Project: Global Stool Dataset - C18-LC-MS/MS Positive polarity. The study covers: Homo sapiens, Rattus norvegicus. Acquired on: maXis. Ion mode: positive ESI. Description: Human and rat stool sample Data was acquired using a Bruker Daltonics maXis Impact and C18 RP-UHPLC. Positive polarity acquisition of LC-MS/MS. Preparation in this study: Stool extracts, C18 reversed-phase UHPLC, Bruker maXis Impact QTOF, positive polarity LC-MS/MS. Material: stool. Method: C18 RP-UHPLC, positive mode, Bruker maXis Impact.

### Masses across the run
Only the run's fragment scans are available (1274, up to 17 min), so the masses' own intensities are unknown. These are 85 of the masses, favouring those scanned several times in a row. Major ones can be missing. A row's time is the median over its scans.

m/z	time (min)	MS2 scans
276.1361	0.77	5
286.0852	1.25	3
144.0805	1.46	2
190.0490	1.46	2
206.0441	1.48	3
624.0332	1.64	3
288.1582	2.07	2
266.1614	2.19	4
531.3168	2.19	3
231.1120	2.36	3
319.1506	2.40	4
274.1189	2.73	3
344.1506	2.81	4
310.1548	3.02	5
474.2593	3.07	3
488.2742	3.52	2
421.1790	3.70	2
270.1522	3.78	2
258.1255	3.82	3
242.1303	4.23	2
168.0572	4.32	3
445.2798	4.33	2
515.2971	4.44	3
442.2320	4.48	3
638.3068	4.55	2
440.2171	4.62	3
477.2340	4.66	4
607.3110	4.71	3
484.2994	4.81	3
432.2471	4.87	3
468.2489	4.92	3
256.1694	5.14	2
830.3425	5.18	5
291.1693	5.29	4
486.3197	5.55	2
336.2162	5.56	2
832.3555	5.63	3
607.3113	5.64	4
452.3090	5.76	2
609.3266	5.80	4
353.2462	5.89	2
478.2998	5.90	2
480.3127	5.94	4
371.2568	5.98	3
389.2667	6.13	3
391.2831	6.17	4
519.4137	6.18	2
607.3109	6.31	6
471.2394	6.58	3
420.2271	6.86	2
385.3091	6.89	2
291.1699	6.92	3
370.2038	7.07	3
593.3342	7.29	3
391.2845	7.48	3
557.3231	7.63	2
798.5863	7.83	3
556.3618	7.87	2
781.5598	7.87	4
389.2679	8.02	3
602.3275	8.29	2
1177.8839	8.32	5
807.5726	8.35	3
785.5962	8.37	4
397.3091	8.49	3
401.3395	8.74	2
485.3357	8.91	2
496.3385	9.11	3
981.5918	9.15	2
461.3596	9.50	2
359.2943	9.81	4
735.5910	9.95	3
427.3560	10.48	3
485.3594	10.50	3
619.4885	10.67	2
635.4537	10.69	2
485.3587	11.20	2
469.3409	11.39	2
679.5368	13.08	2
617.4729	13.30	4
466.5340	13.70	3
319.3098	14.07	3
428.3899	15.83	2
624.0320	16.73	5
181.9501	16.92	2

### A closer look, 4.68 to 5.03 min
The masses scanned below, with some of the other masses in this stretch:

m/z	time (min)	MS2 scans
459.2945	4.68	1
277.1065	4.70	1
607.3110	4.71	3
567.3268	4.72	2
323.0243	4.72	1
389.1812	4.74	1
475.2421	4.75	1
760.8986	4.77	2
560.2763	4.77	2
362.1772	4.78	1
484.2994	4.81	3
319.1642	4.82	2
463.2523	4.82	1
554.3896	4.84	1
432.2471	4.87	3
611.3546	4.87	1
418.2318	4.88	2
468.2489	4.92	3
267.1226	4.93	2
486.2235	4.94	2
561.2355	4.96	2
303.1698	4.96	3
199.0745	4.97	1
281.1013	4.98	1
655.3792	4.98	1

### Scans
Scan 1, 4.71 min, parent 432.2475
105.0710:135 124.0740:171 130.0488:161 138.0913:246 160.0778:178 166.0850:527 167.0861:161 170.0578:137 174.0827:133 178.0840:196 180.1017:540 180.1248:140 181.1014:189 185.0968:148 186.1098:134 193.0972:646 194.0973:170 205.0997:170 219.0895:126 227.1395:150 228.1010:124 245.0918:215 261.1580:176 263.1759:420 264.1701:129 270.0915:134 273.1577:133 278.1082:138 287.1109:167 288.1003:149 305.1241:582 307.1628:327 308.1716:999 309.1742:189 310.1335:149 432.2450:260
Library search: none. Formula: undetermined. Fragments with one fitting formula: 138.0913 C8H12NO+, 130.0488 C5H8NO3+.

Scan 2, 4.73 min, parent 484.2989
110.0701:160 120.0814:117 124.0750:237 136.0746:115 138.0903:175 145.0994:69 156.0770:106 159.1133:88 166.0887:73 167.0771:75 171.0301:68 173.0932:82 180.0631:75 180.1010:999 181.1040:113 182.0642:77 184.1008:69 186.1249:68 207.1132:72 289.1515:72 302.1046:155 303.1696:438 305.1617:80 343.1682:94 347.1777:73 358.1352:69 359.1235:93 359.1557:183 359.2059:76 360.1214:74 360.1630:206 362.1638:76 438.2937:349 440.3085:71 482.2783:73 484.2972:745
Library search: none. Formula: undetermined. Neutral losses: CH2O2 to 438.2937. Fragments with one fitting formula: 110.0701 C5H8N3+.

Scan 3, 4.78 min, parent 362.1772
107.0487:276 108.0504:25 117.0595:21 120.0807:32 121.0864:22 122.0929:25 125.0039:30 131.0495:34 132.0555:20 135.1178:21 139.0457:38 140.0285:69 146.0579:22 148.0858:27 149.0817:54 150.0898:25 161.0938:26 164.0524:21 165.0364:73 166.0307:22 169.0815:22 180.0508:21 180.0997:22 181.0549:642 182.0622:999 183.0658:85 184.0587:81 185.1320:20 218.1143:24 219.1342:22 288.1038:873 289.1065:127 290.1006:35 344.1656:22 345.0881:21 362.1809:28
Ion C20H28NO3S+, likely [M+H]+ of C20H27NO3S; structure open. (p = 0.79).
Annotated peaks:
  107.0487 = C7H7O+
  165.0364 = C9H9OS+
  181.0549 = C9H11NOS+•
  182.0622 = C9H12NOS+
  288.1038 = C16H18NO2S+ (loss of C4H10O)
  362.1809 = C20H28NO3S+ (precursor)

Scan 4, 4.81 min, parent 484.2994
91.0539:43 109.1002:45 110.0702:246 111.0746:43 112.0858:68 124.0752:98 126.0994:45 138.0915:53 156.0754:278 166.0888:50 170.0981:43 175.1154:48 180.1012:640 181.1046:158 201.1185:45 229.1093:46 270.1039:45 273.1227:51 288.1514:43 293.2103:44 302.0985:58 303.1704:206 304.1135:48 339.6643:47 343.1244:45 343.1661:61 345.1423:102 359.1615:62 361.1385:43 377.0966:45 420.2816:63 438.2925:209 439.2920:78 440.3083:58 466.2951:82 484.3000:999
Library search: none. Tentative formulas, best first: C24H42N3O7+ 0.28. Neutral losses: CH2O2 to 438.2925. Fragments with one fitting formula: 156.0754 C6H10N3O2+, 138.0915 C8H12NO+, 112.0858 C5H10N3+, 110.0702 C5H8N3+, 109.1002 C8H13+, 91.0539 C7H7+.

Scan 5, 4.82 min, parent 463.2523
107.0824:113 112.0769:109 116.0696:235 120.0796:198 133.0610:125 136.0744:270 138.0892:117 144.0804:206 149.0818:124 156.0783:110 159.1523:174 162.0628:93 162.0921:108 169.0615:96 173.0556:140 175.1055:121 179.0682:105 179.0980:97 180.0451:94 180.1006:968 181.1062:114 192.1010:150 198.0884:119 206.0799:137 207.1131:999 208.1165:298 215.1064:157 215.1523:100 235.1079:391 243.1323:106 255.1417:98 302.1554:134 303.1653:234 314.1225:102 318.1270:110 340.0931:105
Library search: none. Formula: undetermined. Fragments with one fitting formula: 144.0804 C10H10N+, 120.0796 C8H10N+, 116.0696 C5H10NO2+.

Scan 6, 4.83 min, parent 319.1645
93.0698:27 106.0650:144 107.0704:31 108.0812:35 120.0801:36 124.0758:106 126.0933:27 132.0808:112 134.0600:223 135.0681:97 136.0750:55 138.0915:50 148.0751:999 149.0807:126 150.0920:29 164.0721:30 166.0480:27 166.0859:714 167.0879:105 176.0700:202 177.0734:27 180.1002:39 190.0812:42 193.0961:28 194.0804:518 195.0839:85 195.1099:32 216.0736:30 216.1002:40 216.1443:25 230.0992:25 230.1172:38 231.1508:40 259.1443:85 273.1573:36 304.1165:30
Ion C17H23N2O4+, likely [M+H]+ of C17H22N2O4; structure open. (p = 0.86).
Annotated peaks:
  106.0650 = C7H8N+
  124.0758 = C7H10NO+
  132.0808 = C9H10N+
  134.0600 = C8H8NO+
  136.0750 = C8H10NO+
  138.0915 = C8H12NO+
  148.0751 = C9H10NO+
  166.0859 = C9H12NO2+
  176.0700 = C10H10NO2+
  194.0804 = C10H12NO3+
  216.1002 = C13H14NO2+
  259.1443 = C15H19N2O2+ (loss of C2H4O2)

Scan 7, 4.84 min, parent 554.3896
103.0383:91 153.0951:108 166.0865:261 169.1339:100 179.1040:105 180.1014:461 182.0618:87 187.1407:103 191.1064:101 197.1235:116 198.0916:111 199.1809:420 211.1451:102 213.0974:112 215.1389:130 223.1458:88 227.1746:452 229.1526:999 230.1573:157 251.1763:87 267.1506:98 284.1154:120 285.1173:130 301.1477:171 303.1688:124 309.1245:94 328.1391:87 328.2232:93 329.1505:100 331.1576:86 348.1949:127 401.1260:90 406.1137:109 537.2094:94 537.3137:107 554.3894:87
Ion C28H52N5O6+, likely [M+H]+ of C28H51N5O6; structure open. (p = 0.89). Class: Polypeptides. This scan alone may not settle the call.
Annotated peaks:
  103.0383 = C4H7O3+
  166.0865 = C9H12NO2+
  169.1339 = C9H17N2O+
  179.1040 = C9H13N3O+•
  180.1014 = C10H14NO2+
  191.1064 = C12H15O2+
  197.1235 = C5H17N4O4+
  198.0916 = C13H12NO+
  199.1809 = C11H23N2O+
  213.0974 = C8H13N4O3+
  215.1389 = C10H19N2O3+
  223.1458 = C17H19+
  227.1746 = C12H23N2O2+
  284.1154 = C19H14N3+
  285.1173 = C11H17N4O5+
  301.1477 = C12H21N4O5+
  303.1688 = C17H23N2O3+
  554.3894 = C28H52N5O6+ (precursor)

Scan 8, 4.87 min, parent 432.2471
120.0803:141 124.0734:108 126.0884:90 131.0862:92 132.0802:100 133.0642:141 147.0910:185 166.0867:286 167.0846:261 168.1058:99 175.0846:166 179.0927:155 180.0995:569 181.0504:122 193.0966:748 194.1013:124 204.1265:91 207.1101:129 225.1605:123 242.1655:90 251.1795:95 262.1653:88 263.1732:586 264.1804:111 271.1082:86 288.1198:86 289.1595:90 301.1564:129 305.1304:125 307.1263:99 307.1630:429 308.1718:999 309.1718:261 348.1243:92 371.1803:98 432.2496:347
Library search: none. Formula: undetermined. Fragments with one fitting formula: 147.0910 C9H11N2+, 132.0802 C9H10N+, 120.0803 C8H10N+.

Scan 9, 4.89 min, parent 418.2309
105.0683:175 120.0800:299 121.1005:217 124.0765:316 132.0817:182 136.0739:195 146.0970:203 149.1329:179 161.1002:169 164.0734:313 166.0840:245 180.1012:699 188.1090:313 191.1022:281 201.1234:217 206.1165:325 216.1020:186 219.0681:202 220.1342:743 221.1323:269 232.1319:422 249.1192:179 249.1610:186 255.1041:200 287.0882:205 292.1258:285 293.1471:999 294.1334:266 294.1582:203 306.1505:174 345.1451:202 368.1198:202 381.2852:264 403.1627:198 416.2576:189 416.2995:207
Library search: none. Formula: undetermined. Fragments with one fitting formula: 121.1005 C9H13+, 120.0800 C8H10N+.

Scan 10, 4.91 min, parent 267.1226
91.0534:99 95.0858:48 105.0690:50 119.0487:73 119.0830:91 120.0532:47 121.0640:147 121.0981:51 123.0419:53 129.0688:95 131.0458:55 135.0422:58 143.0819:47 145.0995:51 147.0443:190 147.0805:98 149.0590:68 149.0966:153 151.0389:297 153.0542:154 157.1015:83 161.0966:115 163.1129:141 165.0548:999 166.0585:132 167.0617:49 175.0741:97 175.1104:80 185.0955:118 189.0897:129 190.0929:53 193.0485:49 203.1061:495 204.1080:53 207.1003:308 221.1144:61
Ion formula C14H19O5+; adduct and structure open. (p = 0.98).
Annotated peaks:
  91.0534 = C7H7+
  95.0858 = C7H11+
  105.0690 = C8H9+
  119.0487 = C8H7O+
  121.0640 = C8H9O+
  129.0688 = C10H9+
  147.0443 = C9H7O2+
  147.0805 = C10H11O+
  149.0590 = C9H9O2+
  151.0389 = C8H7O3+
  153.0542 = C8H9O3+
  157.1015 = C12H13+
  165.0548 = C9H9O3+
  175.0741 = C11H11O2+ (loss of C3H8O3)
  175.1104 = C12H15O+ (loss of C2H4O4)
  185.0955 = C13H13O+
  189.0897 = C12H13O2+ (loss of C2H6O3)
  193.0485 = C10H9O4+ (loss of C4H10O)
  203.1061 = C13H15O2+ (loss of CH2O2 + H2O)
  207.1003 = C12H15O3+ (loss of C2H4O2)

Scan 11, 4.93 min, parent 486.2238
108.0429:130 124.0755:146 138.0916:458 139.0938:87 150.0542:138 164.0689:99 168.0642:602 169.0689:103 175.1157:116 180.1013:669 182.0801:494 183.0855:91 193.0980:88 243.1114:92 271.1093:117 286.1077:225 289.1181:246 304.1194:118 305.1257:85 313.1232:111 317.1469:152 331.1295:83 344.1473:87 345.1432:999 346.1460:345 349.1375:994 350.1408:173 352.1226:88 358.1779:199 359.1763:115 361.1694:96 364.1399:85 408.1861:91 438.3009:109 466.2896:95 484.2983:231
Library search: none. Formula: undetermined. Fragments with one fitting formula: 138.0916 C8H12NO+, 124.0755 C7H10NO+.

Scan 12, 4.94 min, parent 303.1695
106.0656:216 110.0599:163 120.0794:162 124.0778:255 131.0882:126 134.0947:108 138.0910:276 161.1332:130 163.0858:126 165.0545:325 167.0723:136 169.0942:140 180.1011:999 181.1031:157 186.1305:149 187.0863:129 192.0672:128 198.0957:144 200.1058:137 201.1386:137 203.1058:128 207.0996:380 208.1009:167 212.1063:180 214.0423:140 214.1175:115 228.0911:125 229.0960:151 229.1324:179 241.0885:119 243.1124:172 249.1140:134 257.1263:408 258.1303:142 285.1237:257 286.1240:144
Best ion formula, uncertain: C17H23N2O3+. (p = 0.53).
Annotated peaks:
  106.0656 = C7H8N+
  110.0599 = C6H8NO+
  120.0794 = C8H10N+
  138.0910 = C8H12NO+
  163.0858 = C9H11N2O+
  165.0545 = C9H9O3+
  167.0723 = C12H9N+•
  180.1011 = C10H14NO2+
  187.0863 = C11H11N2O+
  200.1058 = C13H14NO+
  201.1386 = C13H17N2+
  203.1058 = C13H15O2+
  207.0996 = C12H15O3+ (loss of C5H8N2)
  212.1063 = C14H14NO+ (loss of C3H9NO2)
  229.0960 = C13H13N2O2+ (loss of C4H10O)
  229.1324 = C14H17N2O+ (loss of C3H6O2)
  243.1124 = C14H15N2O2+ (loss of C3H8O)
  249.1140 = C17H15NO+•
  257.1263 = C15H17N2O2+ (loss of C2H6O)

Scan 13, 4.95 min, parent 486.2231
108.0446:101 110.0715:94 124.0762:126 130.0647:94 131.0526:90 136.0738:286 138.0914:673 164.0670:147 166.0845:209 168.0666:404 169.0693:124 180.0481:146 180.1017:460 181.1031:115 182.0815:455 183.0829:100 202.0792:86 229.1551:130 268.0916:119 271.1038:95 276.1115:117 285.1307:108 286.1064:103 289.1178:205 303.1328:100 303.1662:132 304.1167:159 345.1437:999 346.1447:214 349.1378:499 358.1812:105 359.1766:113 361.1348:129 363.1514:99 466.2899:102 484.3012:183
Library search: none. Formula: undetermined. Fragments with one fitting formula: 138.0914 C8H12NO+, 130.0647 C9H8N+, 124.0762 C7H10NO+, 108.0446 C6H6NO+.

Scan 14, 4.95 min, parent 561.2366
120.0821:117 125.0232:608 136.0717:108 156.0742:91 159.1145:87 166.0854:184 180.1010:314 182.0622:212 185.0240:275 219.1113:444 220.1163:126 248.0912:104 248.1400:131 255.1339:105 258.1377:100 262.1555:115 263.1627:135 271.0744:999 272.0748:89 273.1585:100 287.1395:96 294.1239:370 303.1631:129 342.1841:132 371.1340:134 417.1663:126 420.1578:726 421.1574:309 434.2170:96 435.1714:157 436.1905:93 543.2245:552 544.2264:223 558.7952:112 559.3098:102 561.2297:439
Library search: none. Tentative formulas, best first: C27H37N4O7S+ 0.20. Neutral losses: H2O to 543.2245. Fragments with one fitting formula: 125.0232 C6H5O3+.

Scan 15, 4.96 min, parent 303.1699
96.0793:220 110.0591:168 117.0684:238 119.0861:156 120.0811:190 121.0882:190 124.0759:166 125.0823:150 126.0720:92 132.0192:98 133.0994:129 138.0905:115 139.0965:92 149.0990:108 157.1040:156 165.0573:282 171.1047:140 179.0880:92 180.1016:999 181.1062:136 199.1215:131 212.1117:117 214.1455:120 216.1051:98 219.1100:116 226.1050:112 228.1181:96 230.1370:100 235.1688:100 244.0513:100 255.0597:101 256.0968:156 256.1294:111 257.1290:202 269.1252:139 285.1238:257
Ion C17H23N2O3+, likely [M+H]+ of C17H22N2O3; structure open. This scan alone may not settle the call. (p = 0.75).
Annotated peaks:
  110.0591 = C6H8NO+
  117.0684 = C9H9+
  119.0861 = C9H11+
  120.0811 = C8H10N+
  121.0882 = C8H11N+•
  124.0759 = C7H10NO+
  138.0905 = C8H12NO+
  165.0573 = C12H7N+•
  180.1016 = C10H14NO2+
  199.1215 = C13H15N2+
  214.1455 = C14H18N2+•
  235.1688 = C15H23O2+ (loss of C2N2O)
  257.1290 = C15H17N2O2+ (loss of C2H6O)

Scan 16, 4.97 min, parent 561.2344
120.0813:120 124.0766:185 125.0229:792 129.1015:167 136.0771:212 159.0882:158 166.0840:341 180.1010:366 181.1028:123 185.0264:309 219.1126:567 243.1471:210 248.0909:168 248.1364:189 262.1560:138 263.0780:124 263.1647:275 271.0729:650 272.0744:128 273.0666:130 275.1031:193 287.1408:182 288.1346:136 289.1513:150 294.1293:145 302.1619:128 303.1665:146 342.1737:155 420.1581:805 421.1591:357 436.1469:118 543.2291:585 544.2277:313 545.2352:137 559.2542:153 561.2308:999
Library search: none. Formula: undetermined. Fragments with one fitting formula: 120.0813 C8H10N+.

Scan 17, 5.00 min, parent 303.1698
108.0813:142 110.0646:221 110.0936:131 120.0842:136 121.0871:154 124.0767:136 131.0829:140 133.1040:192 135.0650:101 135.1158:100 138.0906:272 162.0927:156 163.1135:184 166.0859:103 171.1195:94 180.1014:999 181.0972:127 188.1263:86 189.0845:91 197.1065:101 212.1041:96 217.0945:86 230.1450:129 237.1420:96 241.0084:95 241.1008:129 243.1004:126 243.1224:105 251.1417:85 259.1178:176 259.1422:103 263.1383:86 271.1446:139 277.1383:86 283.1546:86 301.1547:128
Best ion formula, uncertain: C17H23N2O3+. (p = 0.54).
Annotated peaks:
  108.0813 = C7H10N+
  121.0871 = C8H11N+•
  135.1158 = C10H15+
  138.0906 = C8H12NO+
  166.0859 = C9H12NO2+
  180.1014 = C10H14NO2+
  181.0972 = C9H13N2O2+
  188.1263 = C9H18NO3+
  197.1065 = C13H13N2+
  243.1004 = C15H15O3+ (loss of C2H8N2)
  259.1178 = C15H17NO3+•
  259.1422 = C15H19N2O2+ (loss of C2H4O)
  263.1383 = C14H19N2O3+ (loss of C3H4)
  271.1446 = C16H19N2O2+ (loss of CH4O)

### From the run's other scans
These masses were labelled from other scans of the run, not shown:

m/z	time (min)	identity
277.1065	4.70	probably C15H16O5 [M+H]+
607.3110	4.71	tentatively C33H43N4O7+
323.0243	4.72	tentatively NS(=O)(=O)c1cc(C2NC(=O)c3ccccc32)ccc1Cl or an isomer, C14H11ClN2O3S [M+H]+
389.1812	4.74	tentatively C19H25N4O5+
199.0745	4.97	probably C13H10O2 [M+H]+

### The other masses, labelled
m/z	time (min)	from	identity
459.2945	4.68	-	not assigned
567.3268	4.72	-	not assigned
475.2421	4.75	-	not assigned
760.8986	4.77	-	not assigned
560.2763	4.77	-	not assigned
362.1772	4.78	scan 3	probably C20H27NO3S [M+H]+
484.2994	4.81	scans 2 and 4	not assigned
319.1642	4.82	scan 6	probably C17H22N2O4 [M+H]+
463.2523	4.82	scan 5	not assigned
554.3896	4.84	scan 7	probably C28H51N5O6 [M+H]+
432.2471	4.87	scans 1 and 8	not assigned
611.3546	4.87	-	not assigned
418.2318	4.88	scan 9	not assigned
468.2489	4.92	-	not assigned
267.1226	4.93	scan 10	C14H19O5+
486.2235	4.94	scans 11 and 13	not assigned
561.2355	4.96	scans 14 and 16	not assigned
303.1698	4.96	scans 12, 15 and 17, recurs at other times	probably C17H22N2O3 [M+H]+ (perhaps background, or a peak's tail)
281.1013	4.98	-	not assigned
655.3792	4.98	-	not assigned